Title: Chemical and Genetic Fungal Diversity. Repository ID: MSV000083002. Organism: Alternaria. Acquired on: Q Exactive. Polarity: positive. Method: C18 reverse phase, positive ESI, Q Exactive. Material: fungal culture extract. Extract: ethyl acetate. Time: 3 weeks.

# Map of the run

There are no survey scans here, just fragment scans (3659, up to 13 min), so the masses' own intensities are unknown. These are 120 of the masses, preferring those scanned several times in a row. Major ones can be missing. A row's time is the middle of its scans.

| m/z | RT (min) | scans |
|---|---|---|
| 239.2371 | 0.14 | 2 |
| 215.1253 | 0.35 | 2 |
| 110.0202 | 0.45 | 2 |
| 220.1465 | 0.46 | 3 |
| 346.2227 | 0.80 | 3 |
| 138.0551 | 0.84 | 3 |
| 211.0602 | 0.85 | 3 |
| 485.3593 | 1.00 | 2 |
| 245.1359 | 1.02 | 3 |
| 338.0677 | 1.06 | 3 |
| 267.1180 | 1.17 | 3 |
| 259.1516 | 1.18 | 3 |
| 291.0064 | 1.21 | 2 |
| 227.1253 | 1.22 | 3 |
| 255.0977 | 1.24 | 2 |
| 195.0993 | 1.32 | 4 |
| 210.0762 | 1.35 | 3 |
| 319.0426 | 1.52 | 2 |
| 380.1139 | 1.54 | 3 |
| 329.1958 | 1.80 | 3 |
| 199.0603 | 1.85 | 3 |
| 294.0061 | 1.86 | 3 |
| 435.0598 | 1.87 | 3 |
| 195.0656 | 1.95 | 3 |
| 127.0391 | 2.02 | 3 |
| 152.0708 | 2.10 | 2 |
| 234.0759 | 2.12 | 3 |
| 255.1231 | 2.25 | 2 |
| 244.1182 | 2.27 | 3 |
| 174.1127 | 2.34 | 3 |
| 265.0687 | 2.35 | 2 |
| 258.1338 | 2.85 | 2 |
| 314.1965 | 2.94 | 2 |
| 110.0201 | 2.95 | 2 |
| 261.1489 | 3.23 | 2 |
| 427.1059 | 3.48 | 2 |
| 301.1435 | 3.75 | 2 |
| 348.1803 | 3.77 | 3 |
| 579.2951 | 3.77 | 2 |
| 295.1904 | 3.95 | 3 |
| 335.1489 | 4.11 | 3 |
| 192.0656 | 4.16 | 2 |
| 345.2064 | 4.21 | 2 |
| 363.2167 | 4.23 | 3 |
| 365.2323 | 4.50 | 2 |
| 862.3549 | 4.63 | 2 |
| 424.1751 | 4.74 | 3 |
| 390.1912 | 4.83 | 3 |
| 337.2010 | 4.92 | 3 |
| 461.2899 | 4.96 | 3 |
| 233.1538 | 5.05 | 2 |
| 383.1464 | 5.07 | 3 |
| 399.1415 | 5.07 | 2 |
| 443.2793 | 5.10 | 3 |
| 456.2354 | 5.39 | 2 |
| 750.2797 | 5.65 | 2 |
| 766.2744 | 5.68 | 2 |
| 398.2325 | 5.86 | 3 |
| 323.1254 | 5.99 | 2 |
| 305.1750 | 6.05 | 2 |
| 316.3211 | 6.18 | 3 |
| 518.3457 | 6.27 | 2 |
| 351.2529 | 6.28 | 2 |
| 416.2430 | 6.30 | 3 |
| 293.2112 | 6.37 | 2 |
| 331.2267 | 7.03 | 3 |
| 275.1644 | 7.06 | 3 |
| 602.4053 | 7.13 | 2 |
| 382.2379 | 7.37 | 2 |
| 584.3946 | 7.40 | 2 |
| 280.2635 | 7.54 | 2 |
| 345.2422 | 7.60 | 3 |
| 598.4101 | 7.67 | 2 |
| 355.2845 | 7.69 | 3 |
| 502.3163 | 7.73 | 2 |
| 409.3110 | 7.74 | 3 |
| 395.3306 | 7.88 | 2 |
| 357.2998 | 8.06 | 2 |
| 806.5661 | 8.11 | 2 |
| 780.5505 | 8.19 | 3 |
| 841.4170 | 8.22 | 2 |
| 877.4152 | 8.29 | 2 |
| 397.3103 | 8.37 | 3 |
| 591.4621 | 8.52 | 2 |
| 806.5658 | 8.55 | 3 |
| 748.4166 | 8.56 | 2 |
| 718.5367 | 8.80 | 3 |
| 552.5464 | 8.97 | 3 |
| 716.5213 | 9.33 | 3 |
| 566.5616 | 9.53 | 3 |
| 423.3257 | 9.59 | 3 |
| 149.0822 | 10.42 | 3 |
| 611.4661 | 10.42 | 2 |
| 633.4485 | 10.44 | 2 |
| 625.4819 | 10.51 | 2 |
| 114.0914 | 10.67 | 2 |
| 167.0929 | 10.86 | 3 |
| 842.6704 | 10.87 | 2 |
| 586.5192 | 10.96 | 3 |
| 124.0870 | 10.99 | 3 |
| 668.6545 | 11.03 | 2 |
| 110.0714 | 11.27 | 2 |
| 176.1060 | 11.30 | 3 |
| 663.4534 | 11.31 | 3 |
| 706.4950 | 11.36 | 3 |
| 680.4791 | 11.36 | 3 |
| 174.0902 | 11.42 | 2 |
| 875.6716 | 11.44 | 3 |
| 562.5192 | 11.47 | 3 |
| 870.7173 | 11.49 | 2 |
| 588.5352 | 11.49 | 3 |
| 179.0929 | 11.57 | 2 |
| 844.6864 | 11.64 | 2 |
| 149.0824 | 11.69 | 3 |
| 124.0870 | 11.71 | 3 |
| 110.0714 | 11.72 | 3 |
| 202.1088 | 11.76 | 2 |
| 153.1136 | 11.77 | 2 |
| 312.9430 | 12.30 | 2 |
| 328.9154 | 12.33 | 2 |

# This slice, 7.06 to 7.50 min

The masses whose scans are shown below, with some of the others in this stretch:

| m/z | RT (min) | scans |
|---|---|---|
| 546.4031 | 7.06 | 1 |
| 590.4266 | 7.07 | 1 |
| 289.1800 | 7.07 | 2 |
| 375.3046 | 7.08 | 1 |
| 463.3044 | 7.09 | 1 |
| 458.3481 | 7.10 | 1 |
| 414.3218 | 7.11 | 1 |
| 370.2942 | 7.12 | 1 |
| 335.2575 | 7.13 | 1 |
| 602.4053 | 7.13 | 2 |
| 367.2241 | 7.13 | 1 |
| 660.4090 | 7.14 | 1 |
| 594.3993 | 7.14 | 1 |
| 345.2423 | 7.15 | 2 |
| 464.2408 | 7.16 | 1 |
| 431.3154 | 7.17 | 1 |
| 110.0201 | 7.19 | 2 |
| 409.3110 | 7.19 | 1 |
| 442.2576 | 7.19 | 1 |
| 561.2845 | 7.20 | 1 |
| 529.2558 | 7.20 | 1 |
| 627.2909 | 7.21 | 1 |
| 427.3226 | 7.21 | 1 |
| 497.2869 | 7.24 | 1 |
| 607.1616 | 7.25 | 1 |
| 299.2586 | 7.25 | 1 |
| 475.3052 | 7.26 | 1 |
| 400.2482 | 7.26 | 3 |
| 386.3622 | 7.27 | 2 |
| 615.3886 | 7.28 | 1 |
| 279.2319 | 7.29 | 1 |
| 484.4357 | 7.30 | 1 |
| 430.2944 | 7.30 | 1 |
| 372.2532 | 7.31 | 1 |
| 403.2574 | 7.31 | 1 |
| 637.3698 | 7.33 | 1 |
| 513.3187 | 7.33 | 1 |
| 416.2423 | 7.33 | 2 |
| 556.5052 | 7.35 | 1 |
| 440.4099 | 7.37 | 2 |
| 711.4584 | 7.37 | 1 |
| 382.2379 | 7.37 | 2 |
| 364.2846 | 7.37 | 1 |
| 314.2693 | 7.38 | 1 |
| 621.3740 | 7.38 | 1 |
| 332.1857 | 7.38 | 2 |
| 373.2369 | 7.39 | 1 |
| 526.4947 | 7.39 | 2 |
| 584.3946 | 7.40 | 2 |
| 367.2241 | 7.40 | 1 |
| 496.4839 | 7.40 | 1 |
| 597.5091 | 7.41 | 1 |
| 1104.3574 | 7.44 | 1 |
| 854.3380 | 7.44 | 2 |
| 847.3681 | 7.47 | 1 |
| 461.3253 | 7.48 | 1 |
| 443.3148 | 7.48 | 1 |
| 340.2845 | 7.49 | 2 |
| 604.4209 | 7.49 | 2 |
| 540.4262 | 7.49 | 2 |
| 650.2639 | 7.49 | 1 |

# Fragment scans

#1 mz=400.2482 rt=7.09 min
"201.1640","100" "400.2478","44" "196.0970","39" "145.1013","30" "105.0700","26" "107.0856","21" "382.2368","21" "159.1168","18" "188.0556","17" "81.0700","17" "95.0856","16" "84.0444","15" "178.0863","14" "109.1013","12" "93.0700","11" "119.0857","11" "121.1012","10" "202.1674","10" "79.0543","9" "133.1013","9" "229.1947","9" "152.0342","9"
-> Level 3: C24H33NO4 | [M+H]+ | Altersetin or isomer | CC=CC=CC1C=CC2CC(C)CCC2C1(C)C(O)=C1C(=O)C(C(C)O)N=C1O The spectrum does not separate it from CC=CC=CC1C=CC2CC(C)CCC2C1(C)C(=O)c1c(O)[nH]c(C(C)O)c1O.
Assigned peaks: m/z 79.0543 C6H7+ | m/z 81.0700 C6H9+ | m/z 84.0444 C4H6NO+ | m/z 93.0700 C7H9+ | m/z 95.0856 C7H11+ | m/z 105.0700 C8H9+ | m/z 107.0856 C8H11+ | m/z 109.1013 C8H13+ | m/z 119.0857 C9H11+ | m/z 121.1012 C9H13+ | m/z 133.1013 C10H13+ | m/z 145.1013 C11H13+ | m/z 152.0342 C7H6NO3+ | m/z 159.1168 C12H15+ | m/z 178.0863 C10H12NO2+ | m/z 196.0970 C10H14NO3+ | m/z 201.1640 C15H21+ (C9H13NO4 lost) | m/z 382.2368 C24H32NO3+ (H2O lost) | m/z 400.2478 C24H34NO4+ precursor

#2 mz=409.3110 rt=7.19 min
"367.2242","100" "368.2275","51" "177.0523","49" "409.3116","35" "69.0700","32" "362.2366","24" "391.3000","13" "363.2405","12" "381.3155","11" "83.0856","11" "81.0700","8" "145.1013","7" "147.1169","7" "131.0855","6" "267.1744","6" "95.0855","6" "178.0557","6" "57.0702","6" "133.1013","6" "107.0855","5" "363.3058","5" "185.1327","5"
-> Ion formula probably C28H41O2+. Much of the strong signal is not assigned to this ion.

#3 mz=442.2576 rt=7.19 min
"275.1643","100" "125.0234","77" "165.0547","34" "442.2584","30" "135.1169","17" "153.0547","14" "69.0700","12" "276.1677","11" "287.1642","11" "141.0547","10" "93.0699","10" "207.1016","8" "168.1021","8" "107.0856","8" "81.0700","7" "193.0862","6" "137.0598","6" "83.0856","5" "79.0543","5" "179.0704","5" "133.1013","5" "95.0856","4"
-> Fragments with one fitting formula: 153.0547 C8H9O3+, 141.0547 C7H9O3+, 137.0598 C8H9O2+, 135.1169 C10H15+, 125.0234 C6H5O3+, 107.0856 C8H11+, 93.0699 C7H9+, 81.0700 C6H9+, 69.0700 C5H9+. Tentative formulas, best first: C26H36NO5+, score 0.25. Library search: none.

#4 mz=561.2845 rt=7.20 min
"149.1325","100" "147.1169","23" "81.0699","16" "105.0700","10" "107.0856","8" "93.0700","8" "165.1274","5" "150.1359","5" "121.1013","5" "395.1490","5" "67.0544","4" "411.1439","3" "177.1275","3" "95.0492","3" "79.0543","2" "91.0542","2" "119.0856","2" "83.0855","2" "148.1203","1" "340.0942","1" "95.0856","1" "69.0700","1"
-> Tentative formulas, best first: C34H41O7+, score 0.76. Under C34H41O7+: fragments: 395.1490 C23H23O6+, 165.1274 C11H17O+, 149.1325 C11H17+, 147.1169 C11H15+, 121.1013 C9H13+, 107.0856 C8H11+, 105.0700 C8H9+, 93.0700 C7H9+, 81.0699 C6H9+. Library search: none.

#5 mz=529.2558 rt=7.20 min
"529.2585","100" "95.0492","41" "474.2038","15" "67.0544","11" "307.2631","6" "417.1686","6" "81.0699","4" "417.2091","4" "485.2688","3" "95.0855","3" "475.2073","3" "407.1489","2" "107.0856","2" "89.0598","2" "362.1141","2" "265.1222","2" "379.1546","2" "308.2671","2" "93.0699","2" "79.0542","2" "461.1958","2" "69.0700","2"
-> Ion formula probably C31H38NaO6+. A better scan would help confirm this. Estimated probability 0.69.
Assigned peaks: m/z 67.0544 C5H7+ | m/z 81.0699 C6H9+ | m/z 93.0699 C7H9+ | m/z 95.0492 C6H7O+ | m/z 95.0855 C7H11+ | m/z 107.0856 C8H11+ | m/z 265.1222 C18H17O2+ | m/z 379.1546 C23H23O5+ (C8H15NaO lost) | m/z 407.1489 C24H23O6+ (C7H15Na lost) | m/z 529.2585 C31H38NaO6+ precursor

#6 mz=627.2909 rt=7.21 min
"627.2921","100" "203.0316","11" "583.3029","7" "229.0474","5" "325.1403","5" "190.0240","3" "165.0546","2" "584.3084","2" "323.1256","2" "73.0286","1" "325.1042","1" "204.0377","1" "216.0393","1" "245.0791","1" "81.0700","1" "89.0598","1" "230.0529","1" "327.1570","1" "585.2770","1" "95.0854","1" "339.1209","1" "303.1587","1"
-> Ion formula probably C36H44NaO8+. Another ion of the same compound would help confirm this. Estimated probability 0.85.
Assigned peaks: m/z 73.0286 C3H5O2+ | m/z 81.0700 C6H9+ | m/z 95.0854 C7H11+ | m/z 165.0546 C9H9O3+ | m/z 190.0240 C8H7NaO4+• | m/z 203.0316 C9H8NaO4+ | m/z 229.0474 C11H10NaO4+ | m/z 245.0791 C12H14NaO4+ | m/z 303.1587 C18H23O4+ | m/z 323.1256 C18H20NaO4+ | m/z 325.1042 C17H18NaO5+ | m/z 325.1403 C18H22NaO4+ | m/z 327.1570 C18H24NaO4+ | m/z 339.1209 C18H20NaO5+ | m/z 583.3029 C35H44NaO6+ (CO2 lost) | m/z 627.2921 C36H44NaO8+ precursor

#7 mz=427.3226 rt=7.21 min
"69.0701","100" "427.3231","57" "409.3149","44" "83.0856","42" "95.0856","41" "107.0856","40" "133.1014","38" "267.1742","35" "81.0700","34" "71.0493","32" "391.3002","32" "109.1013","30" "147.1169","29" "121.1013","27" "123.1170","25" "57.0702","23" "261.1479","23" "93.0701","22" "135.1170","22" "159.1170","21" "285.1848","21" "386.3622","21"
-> The ion is C28H43O3+. A better scan would help confirm this. Estimated probability 0.90.
Assigned peaks: m/z 57.0702 C4H9+ | m/z 69.0701 C5H9+ | m/z 71.0493 C4H7O+ | m/z 81.0700 C6H9+ | m/z 83.0856 C6H11+ | m/z 93.0701 C7H9+ | m/z 95.0856 C7H11+ | m/z 107.0856 C8H11+ | m/z 109.1013 C8H13+ | m/z 121.1013 C9H13+ | m/z 123.1170 C9H15+ | m/z 133.1014 C10H13+ | m/z 135.1170 C10H15+ | m/z 147.1169 C11H15+ | m/z 159.1170 C12H15+ | m/z 261.1479 C16H21O3+ (C12H22 lost) | m/z 267.1742 C19H23O+ (C9H20O2 lost) | m/z 285.1848 C19H25O2+ (C9H18O lost) | m/z 391.3002 C28H39O+ (2 H2O lost) | m/z 427.3231 C28H43O3+ precursor
Structure candidates for C28H42O3 [M+H]+, most likely first: 5,8-Epidioxyergosta-6,9(11),22-trien-3-ol, CC(C)C(C)C=CC(C)C1CCC2C34C=CC5(CC(O)CCC5(C)C3=CCC12C)OO4: 11% | other: 89%

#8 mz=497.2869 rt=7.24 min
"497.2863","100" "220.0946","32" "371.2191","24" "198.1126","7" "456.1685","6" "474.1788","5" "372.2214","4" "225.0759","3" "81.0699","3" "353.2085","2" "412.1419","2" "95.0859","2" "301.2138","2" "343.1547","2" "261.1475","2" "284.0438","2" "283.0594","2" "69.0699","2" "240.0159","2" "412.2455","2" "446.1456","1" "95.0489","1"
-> Ion formula probably C28H42NaO6+. Estimated probability 0.73.
Assigned peaks: m/z 69.0699 C5H9+ | m/z 81.0699 C6H9+ | m/z 95.0489 C6H7O+ | m/z 95.0859 C7H11+ | m/z 225.0759 C11H13O5+ | m/z 301.2138 C18H30NaO2+ (C10H12O4 lost) | m/z 343.1547 C20H23O5+ | m/z 353.2085 C21H30NaO3+ (C7H12O3 lost) | m/z 371.2191 C21H32NaO4+ (C7H10O2 lost) | m/z 497.2863 C28H42NaO6+ precursor

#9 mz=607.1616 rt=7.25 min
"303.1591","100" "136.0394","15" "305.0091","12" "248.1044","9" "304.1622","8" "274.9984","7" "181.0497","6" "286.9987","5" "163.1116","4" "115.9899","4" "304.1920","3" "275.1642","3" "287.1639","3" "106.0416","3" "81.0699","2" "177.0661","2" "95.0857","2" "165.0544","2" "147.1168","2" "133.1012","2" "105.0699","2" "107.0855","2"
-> Tentative formulas, best first: C23H31N2O17+, score 0.50. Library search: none.

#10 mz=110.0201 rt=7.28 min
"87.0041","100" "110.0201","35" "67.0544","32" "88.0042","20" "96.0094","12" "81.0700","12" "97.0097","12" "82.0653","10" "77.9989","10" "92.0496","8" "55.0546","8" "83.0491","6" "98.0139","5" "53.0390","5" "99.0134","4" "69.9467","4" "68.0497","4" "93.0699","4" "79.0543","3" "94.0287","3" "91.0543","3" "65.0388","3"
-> Reads as inorganic or metal-containing ion. A better scan would help confirm this. Estimated probability 0.89.

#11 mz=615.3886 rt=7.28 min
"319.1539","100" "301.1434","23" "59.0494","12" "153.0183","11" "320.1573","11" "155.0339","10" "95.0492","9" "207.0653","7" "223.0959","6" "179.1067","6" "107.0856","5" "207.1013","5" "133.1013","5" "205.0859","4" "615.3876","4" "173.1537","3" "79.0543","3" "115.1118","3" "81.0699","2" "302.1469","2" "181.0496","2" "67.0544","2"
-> Tentative formulas, best first: C36H55O8+, score 0.82. If right, neutral C36H54O8, [M+H]+. Under C36H55O8+: assigned ions: 319.1539 C18H23O5+, 301.1434 C18H21O4+, 223.0959 C12H15O4+, 207.1013 C12H15O3+, 207.0653 C11H11O4+, 205.0859 C12H13O3+, 179.1067 C11H15O2+, 155.0339 C7H7O4+, 153.0183 C7H5O4+, 133.1013 C10H13+, 107.0856 C8H11+, 95.0492 C6H7O+, 59.0494 C3H7O+. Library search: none.

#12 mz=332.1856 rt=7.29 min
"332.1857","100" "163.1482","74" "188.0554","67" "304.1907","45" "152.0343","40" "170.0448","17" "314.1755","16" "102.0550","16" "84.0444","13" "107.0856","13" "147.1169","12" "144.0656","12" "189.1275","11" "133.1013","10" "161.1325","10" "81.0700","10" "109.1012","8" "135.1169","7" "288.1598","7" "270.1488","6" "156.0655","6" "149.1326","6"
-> The ion is C19H26NO4+. Estimated probability 1.00.
Assigned peaks: m/z 81.0700 C6H9+ | m/z 84.0444 C4H6NO+ | m/z 102.0550 C4H8NO2+ | m/z 107.0856 C8H11+ | m/z 109.1012 C8H13+ | m/z 133.1013 C10H13+ (C9H13NO4 lost) | m/z 135.1169 C10H15+ (C9H11NO4 lost) | m/z 144.0656 C6H10NO3+ (C13H16O lost) | m/z 147.1169 C11H15+ (C8H11NO4 lost) | m/z 149.1326 C11H17+ (C8H9NO4 lost) | m/z 152.0343 C7H6NO3+ (C12H20O lost) | m/z 156.0655 C7H10NO3+ (C12H16O lost) | m/z 161.1325 C12H17+ (C7H9NO4 lost) | m/z 163.1482 C12H19+ (C7H7NO4 lost) | m/z 170.0448 C7H8NO4+ (C12H18 lost) | m/z 189.1275 C13H17O+ (C6H9NO3 lost) | m/z 270.1488 C17H20NO2+ (C2H6O2 lost) | m/z 288.1598 C17H22NO3+ (C2H4O lost) | m/z 304.1907 C18H26NO3+ (CO lost) | m/z 314.1755 C19H24NO3+ (H2O lost) | m/z 332.1857 C19H26NO4+ precursor

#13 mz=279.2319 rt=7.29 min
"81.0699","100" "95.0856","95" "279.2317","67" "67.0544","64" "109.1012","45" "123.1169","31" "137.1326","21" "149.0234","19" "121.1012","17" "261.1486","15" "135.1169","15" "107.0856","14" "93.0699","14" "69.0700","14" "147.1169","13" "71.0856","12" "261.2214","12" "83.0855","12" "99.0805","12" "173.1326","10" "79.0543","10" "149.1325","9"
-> The ion is C18H31O2+. Estimated probability 1.00.
Assigned peaks: m/z 67.0544 C5H7+ | m/z 69.0700 C5H9+ | m/z 71.0856 C5H11+ | m/z 79.0543 C6H7+ | m/z 81.0699 C6H9+ (C12H22O2 lost) | m/z 83.0855 C6H11+ (C12H20O2 lost) | m/z 93.0699 C7H9+ (C11H22O2 lost) | m/z 95.0856 C7H11+ (C11H20O2 lost) | m/z 99.0805 C6H11O+ (C12H20O lost) | m/z 107.0856 C8H11+ (C10H20O2 lost) | m/z 109.1012 C8H13+ (C10H18O2 lost) | m/z 121.1012 C9H13+ (C9H18O2 lost) | m/z 123.1169 C9H15+ (C9H16O2 lost) | m/z 135.1169 C10H15+ (C8H16O2 lost) | m/z 137.1326 C10H17+ (C8H14O2 lost) | m/z 147.1169 C11H15+ (C7H16O2 lost) | m/z 149.1325 C11H17+ (C7H14O2 lost) | m/z 261.2214 C18H29O+ (H2O lost) | m/z 279.2317 C18H31O2+ precursor

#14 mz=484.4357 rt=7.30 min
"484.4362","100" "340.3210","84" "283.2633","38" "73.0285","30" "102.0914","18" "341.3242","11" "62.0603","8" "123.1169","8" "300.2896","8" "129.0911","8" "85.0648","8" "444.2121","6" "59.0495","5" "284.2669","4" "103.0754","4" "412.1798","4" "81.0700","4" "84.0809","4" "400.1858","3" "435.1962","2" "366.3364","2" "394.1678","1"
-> Ion formula probably C29H58NO4+. Estimated probability 0.88.
Assigned peaks: m/z 59.0495 C3H7O+ | m/z 62.0603 C2H8NO+ | m/z 73.0285 C3H5O2+ | m/z 81.0700 C6H9+ | m/z 84.0809 C5H10N+ | m/z 85.0648 C5H9O+ | m/z 102.0914 C5H12NO+ | m/z 103.0754 C5H11O2+ | m/z 123.1169 C9H15+ | m/z 129.0911 C7H13O2+ | m/z 283.2633 C18H35O2+ | m/z 300.2896 C18H38NO2+ (C11H20O2 lost) | m/z 340.3210 C21H42NO2+ (C8H16O2 lost) | m/z 484.4362 C29H58NO4+ precursor

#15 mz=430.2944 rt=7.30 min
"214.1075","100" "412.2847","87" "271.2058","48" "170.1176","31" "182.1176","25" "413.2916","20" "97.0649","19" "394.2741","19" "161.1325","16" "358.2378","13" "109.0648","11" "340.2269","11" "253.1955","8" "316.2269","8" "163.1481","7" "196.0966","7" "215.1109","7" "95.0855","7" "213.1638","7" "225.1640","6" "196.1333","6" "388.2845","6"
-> C26H39NO4, [M+H]+: CCC(C)c1c(O)c(C(=O)C2C3C(C)CC(C)CC3C=CC2C2(C)OC2C)c(O)n1C or an isomer (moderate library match).
Assigned peaks: m/z 95.0855 C7H11+ | m/z 97.0649 C6H9O+ | m/z 161.1325 C12H17+ | m/z 163.1481 C12H19+ | m/z 170.1176 C9H16NO2+ | m/z 182.1176 C10H16NO2+ | m/z 196.0966 C10H14NO3+ | m/z 196.1333 C11H18NO2+ | m/z 213.1638 C16H21+ | m/z 214.1075 C10H16NO4+ | m/z 225.1640 C17H21+ | m/z 316.2269 C20H30NO2+ (C6H10O2 lost) | m/z 340.2269 C22H30NO2+ (C4H10O2 lost) | m/z 358.2378 C22H32NO3+ (C4H8O lost) | m/z 388.2845 C24H38NO3+ (C2H2O lost) | m/z 394.2741 C26H36NO2+ (2 H2O lost) | m/z 412.2847 C26H38NO3+ (H2O lost)

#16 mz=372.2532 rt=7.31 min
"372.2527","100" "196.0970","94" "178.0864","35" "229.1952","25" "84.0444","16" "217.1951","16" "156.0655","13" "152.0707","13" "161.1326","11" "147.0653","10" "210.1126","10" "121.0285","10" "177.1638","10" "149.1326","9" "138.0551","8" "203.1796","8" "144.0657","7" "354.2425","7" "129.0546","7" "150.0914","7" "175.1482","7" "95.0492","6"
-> C23H34NO3+; most likely C23H33NO3 as [M+H]+. No structure assigned. Estimated probability 0.89.
Assigned peaks: m/z 84.0444 C4H6NO+ | m/z 95.0492 C6H7O+ | m/z 121.0285 C7H5O2+ | m/z 129.0546 C6H9O3+ | m/z 138.0551 C7H8NO2+ | m/z 144.0657 C6H10NO3+ | m/z 149.1326 C11H17+ | m/z 150.0914 C9H12NO+ | m/z 152.0707 C8H10NO2+ | m/z 156.0655 C7H10NO3+ | m/z 161.1326 C12H17+ | m/z 175.1482 C13H19+ (C10H15NO3 lost) | m/z 177.1638 C13H21+ (C10H13NO3 lost) | m/z 178.0864 C10H12NO2+ (C13H22O lost) | m/z 196.0970 C10H14NO3+ (C13H20 lost) | m/z 203.1796 C15H23+ (C8H11NO3 lost) | m/z 210.1126 C11H16NO3+ (C12H18 lost) | m/z 217.1951 C16H25+ (C7H9NO3 lost) | m/z 229.1952 C17H25+ (C6H9NO3 lost) | m/z 354.2425 C23H32NO2+ (H2O lost) | m/z 372.2527 C23H34NO3+ precursor

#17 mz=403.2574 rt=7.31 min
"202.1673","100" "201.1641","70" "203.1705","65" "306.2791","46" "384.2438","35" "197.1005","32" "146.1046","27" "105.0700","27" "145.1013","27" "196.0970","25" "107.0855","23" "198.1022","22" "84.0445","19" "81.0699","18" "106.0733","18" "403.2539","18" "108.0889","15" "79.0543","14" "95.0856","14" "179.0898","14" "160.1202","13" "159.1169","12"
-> Fragments with one fitting formula: 159.1169 C12H15+, 145.1013 C11H13+, 107.0855 C8H11+, 105.0700 C8H9+, 95.0856 C7H11+, 84.0445 C4H6NO+, 81.0699 C6H9+, 79.0543 C6H7+. Commonly read as 84.0445 (glutamate or glutamine fragment), though other structures fit. Formula: undetermined. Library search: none.

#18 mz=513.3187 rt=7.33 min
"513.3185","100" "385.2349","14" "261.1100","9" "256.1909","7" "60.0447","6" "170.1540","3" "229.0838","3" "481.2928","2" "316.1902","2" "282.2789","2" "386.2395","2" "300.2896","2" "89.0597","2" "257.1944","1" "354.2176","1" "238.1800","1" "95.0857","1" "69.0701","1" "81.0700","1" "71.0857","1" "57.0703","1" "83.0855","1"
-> Ion formula probably C29H46NaO6+. Estimated probability 0.77.
Assigned peaks: m/z 57.0703 C4H9+ | m/z 69.0701 C5H9+ | m/z 71.0857 C5H11+ | m/z 81.0700 C6H9+ | m/z 83.0855 C6H11+ | m/z 95.0857 C7H11+ | m/z 229.0838 C12H14NaO3+ | m/z 261.1100 C13H18NaO4+ | m/z 385.2349 C22H34NaO4+ (C7H12O2 lost) | m/z 481.2928 C28H42NaO5+ (CH4O lost) | m/z 513.3185 C29H46NaO6+ precursor

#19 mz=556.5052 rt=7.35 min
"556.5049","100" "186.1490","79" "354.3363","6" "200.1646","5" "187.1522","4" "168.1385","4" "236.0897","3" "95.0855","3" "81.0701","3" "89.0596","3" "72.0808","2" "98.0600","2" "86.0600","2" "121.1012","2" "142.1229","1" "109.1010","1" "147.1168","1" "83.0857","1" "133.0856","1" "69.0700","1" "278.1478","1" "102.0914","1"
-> Tentative formulas, best first: C32H66N3O4+, score 0.13. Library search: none.

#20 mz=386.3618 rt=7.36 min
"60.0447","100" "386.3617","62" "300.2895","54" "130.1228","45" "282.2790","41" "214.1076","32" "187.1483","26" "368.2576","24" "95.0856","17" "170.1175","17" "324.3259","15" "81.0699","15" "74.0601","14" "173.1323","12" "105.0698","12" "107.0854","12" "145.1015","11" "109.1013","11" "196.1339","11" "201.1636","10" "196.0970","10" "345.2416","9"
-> The ion is C23H48NO3+. Estimated probability 0.96.
Assigned peaks: m/z 60.0447 C2H6NO+ | m/z 74.0601 C3H8NO+ | m/z 81.0699 C6H9+ | m/z 95.0856 C7H11+ | m/z 105.0698 C8H9+ | m/z 107.0854 C8H11+ | m/z 109.1013 C8H13+ | m/z 130.1228 C7H16NO+ | m/z 145.1015 C11H13+ | m/z 170.1175 C9H16NO2+ | m/z 173.1323 C13H17+ | m/z 187.1483 C14H19+ | m/z 201.1636 C15H21+ | m/z 282.2790 C18H36NO+ (C5H12O2 lost) | m/z 300.2895 C18H38NO2+ (C5H10O lost) | m/z 324.3259 C21H42NO+ (C2H6O2 lost) | m/z 386.3617 C23H48NO3+ precursor

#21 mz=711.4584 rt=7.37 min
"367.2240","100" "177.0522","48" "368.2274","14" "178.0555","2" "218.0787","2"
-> Ion formula probably C44H64NaO6+. Estimated probability 0.72. Class: Prenol lipids.
Assigned peaks: m/z 177.0522 C8H10NaO3+ | m/z 367.2240 C22H32NaO3+

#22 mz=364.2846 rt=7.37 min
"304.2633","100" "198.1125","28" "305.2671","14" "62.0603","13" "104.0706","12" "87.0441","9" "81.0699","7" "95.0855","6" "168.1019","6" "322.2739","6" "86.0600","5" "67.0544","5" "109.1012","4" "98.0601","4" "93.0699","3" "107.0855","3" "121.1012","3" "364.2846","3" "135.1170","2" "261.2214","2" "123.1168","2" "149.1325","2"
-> The ion is C22H38NO3+. Estimated probability 0.99.
Assigned peaks: m/z 62.0603 C2H8NO+ | m/z 67.0544 C5H7+ | m/z 81.0699 C6H9+ | m/z 86.0600 C4H8NO+ | m/z 87.0441 C4H7O2+ | m/z 95.0855 C7H11+ | m/z 104.0706 C4H10NO2+ | m/z 168.1019 C9H14NO2+ (C13H24O lost) | m/z 198.1125 C10H16NO3+ (C12H22 lost) | m/z 304.2633 C20H34NO+ (C2H4O2 lost) | m/z 322.2739 C20H36NO2+ (C2H2O lost) | m/z 364.2846 C22H38NO3+ precursor
Structure candidates for C22H37NO3 [M+H]+, most likely first: CCC=CCC=CCC=CCCCCCCCC(=O)NCCOC(C)=O (in silico): 10% | other: 90%

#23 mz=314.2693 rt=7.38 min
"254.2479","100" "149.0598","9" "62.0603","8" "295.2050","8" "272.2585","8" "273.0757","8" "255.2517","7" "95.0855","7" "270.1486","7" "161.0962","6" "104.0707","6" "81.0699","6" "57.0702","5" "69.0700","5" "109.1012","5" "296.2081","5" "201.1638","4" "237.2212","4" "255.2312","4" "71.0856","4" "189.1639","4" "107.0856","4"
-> C18H36NO3+; most likely C18H35NO3 as [M+H]+. No structure assigned. Estimated probability 0.92.
Assigned peaks: m/z 57.0702 C4H9+ | m/z 62.0603 C2H8NO+ | m/z 69.0700 C5H9+ | m/z 71.0856 C5H11+ | m/z 81.0699 C6H9+ | m/z 95.0855 C7H11+ | m/z 104.0707 C4H10NO2+ | m/z 107.0856 C8H11+ | m/z 109.1012 C8H13+ | m/z 161.0962 C11H13O+ | m/z 201.1638 C15H21+ | m/z 237.2212 C16H29O+ (C2H7NO2 lost) | m/z 254.2479 C16H32NO+ (C2H4O2 lost) | m/z 255.2312 C16H31O2+ (C2H5NO lost) | m/z 272.2585 C16H34NO2+ (C2H2O lost)

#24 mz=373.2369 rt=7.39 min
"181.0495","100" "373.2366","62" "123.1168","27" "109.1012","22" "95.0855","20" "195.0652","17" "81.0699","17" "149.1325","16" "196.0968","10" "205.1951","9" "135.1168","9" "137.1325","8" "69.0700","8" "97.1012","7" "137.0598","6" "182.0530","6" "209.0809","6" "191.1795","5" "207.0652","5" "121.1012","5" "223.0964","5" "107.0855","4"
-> The ion is C23H33O4+. Estimated probability 0.93.
Assigned peaks: m/z 69.0700 C5H9+ | m/z 81.0699 C6H9+ | m/z 95.0855 C7H11+ | m/z 97.1012 C7H13+ | m/z 107.0855 C8H11+ | m/z 109.1012 C8H13+ | m/z 121.1012 C9H13+ | m/z 123.1168 C9H15+ | m/z 135.1168 C10H15+ | m/z 137.0598 C8H9O2+ | m/z 137.1325 C10H17+ | m/z 149.1325 C11H17+ | m/z 181.0495 C9H9O4+ (C14H24 lost) | m/z 191.1795 C14H23+ (C9H10O4 lost) | m/z 195.0652 C10H11O4+ (C13H22 lost) | m/z 205.1951 C15H25+ (C8H8O4 lost) | m/z 207.0652 C11H11O4+ (C12H22 lost) | m/z 209.0809 C11H13O4+ (C12H20 lost) | m/z 223.0964 C12H15O4+ (C11H18 lost) | m/z 373.2366 C23H33O4+ precursor

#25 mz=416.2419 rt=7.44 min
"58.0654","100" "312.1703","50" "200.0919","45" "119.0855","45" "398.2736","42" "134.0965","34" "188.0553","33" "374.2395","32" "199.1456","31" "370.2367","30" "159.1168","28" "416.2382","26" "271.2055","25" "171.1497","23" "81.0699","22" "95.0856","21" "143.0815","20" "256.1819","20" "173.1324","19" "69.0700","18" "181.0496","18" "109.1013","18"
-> Ion formula probably C24H34NO5+. A better scan would help confirm this. Estimated probability 0.83.
Assigned peaks: m/z 58.0654 C3H8N+ | m/z 69.0700 C5H9+ | m/z 81.0699 C6H9+ | m/z 95.0856 C7H11+ | m/z 109.1013 C8H13+ | m/z 119.0855 C9H11+ | m/z 134.0965 C9H12N+ | m/z 159.1168 C12H15+ | m/z 173.1324 C13H17+ | m/z 181.0496 C9H9O4+ | m/z 188.0553 C7H10NO5+ | m/z 200.0919 C9H14NO4+ | m/z 256.1819 C18H24O+• | m/z 271.2055 C19H27O+ (C5H7NO4 lost) | m/z 370.2367 C23H32NO3+ (CH2O2 lost)

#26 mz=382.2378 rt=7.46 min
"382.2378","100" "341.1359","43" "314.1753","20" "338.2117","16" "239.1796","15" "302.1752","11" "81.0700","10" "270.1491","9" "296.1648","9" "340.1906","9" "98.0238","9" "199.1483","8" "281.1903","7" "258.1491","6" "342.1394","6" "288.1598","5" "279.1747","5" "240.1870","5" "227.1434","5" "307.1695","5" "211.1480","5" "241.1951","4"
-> The ion is C24H32NO3+. Estimated probability 1.00.
Assigned peaks: m/z 81.0700 C6H9+ | m/z 98.0238 C4H4NO2+ | m/z 199.1483 C15H19+ (C9H13NO3 lost) | m/z 211.1480 C16H19+ (C8H13NO3 lost) | m/z 227.1434 C16H19O+ (C8H13NO2 lost) | m/z 239.1796 C18H23+ (C6H9NO3 lost) | m/z 240.1870 C18H24+• | m/z 241.1951 C18H25+ (C6H7NO3 lost) | m/z 258.1491 C16H20NO2+ (C8H12O lost) | m/z 270.1491 C17H20NO2+ (C7H12O lost) | m/z 279.1747 C20H23O+ (C4H9NO2 lost) | m/z 281.1903 C20H25O+ (C4H7NO2 lost) | m/z 288.1598 C17H22NO3+ (C7H10 lost) | m/z 296.1648 C19H22NO2+ (C5H10O lost) | m/z 302.1752 C18H24NO3+ (C6H8 lost) | m/z 307.1695 C21H23O2+ (C3H9NO lost) | m/z 314.1753 C19H24NO3+ (C5H8 lost) | m/z 338.2117 C22H28NO2+ (C2H4O lost) | m/z 340.1906 C21H26NO3+ (C3H6 lost) | m/z 382.2378 C24H32NO3+ precursor

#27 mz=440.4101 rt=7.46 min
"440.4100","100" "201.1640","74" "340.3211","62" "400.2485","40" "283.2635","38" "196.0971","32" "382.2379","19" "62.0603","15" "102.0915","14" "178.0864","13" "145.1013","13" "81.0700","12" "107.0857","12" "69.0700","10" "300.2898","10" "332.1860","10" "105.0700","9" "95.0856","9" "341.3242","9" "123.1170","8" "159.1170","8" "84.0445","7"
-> Ion formula probably C27H54NO3+. Estimated probability 0.56.
Assigned peaks: m/z 62.0603 C2H8NO+ | m/z 69.0700 C5H9+ | m/z 81.0700 C6H9+ | m/z 84.0445 C4H6NO+ | m/z 95.0856 C7H11+ | m/z 102.0915 C5H12NO+ | m/z 105.0700 C8H9+ | m/z 107.0857 C8H11+ | m/z 123.1170 C9H15+ | m/z 145.1013 C11H13+ | m/z 159.1170 C12H15+ | m/z 201.1640 C15H21+ | m/z 283.2635 C18H35O2+ (C9H19NO lost) | m/z 300.2898 C18H38NO2+ (C9H16O lost) | m/z 340.3211 C21H42NO2+ (C6H12O lost) | m/z 440.4100 C27H54NO3+ precursor
Structure candidates for C27H53NO3 [M+H]+, most likely first: CCCCCCCCCCCCCCCC(=O)OCCN1C(C)(C)CC(O)CC1(C)C (in silico): 14% | other: 86%

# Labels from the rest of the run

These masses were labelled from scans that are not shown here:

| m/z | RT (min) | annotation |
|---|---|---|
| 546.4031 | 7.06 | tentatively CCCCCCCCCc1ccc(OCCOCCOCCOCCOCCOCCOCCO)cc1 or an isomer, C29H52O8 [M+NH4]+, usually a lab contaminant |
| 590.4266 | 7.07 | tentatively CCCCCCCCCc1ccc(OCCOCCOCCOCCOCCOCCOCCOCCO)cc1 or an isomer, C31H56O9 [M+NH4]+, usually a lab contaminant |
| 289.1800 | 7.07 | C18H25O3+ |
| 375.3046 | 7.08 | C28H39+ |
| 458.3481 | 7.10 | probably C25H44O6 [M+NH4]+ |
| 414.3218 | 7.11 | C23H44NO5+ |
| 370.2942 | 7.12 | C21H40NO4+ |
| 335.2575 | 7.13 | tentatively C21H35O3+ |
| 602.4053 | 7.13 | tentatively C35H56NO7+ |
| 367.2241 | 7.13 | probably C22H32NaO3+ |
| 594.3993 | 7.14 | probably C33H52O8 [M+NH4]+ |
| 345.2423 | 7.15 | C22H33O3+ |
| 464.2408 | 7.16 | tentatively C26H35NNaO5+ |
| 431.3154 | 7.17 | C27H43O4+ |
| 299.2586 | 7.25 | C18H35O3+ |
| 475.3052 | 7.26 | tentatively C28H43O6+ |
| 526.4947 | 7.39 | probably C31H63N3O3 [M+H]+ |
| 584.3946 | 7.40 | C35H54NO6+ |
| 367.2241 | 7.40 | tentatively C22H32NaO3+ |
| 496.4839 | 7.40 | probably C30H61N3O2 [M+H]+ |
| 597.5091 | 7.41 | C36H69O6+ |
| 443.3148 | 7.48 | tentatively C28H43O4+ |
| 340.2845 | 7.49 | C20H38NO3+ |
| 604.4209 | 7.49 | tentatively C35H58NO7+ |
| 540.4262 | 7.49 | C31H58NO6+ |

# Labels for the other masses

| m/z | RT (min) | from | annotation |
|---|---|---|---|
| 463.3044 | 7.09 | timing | probably [M+Na]+ of the molecule that gives 458.3481 (C25H44O6) |
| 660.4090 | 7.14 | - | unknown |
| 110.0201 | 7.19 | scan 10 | probably an inorganic or metal-containing ion |
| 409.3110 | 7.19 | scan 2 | tentatively C28H41O2+ (the spectrum may be mixed) |
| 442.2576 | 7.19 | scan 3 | unknown |
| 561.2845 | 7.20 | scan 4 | unknown |
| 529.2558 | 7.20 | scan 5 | tentatively C31H38NaO6+ |
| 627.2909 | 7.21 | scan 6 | tentatively C36H44NaO8+ |
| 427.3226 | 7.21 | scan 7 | probably C28H43O3+ |
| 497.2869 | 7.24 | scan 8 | tentatively C28H42NaO6+ |
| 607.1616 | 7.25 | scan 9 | unknown |
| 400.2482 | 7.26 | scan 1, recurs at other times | tentatively Altersetin or an isomer, C24H33NO4 [M+H]+ (perhaps background, or a peak's tail) |
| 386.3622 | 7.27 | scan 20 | C23H48NO3+ |
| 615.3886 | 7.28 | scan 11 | unknown |
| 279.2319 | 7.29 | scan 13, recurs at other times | C18H31O2+ (perhaps background, or a peak's tail) |
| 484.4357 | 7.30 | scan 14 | tentatively C29H58NO4+ |
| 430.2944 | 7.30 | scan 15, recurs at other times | tentatively CCC(C)c1c(O)c(C(=O)C2C3C(C)CC(C)CC3C=CC2C2(C)OC2C)c(O)n1C or an isomer, C26H39NO4 [M+H]+ (perhaps background, or a peak's tail) |
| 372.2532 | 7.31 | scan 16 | probably C23H33NO3 [M+H]+ |
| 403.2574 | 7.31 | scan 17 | unknown |
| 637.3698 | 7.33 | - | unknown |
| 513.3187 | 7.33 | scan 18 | tentatively C29H46NaO6+ |
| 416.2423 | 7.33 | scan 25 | tentatively C24H34NO5+ |
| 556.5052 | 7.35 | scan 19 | unknown |
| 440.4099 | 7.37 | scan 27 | tentatively C27H54NO3+ |
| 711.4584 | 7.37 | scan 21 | tentatively C44H64NaO6+ |
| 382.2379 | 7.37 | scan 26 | C24H32NO3+ |
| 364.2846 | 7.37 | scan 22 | C22H38NO3+ |
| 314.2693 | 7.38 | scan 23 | probably C18H35NO3 [M+H]+ |
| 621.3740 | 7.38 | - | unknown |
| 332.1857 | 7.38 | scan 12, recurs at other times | C19H26NO4+ (perhaps background, or a peak's tail) |
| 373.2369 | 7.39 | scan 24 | C23H33O4+ |
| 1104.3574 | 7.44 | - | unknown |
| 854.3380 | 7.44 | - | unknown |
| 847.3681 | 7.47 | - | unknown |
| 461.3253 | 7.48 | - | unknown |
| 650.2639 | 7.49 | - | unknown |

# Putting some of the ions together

- At 7.10 min, 2 masses probably come from one molecule, C25H44O6: 458.3481 [M+NH4]+ and 463.3044 [M+Na]+.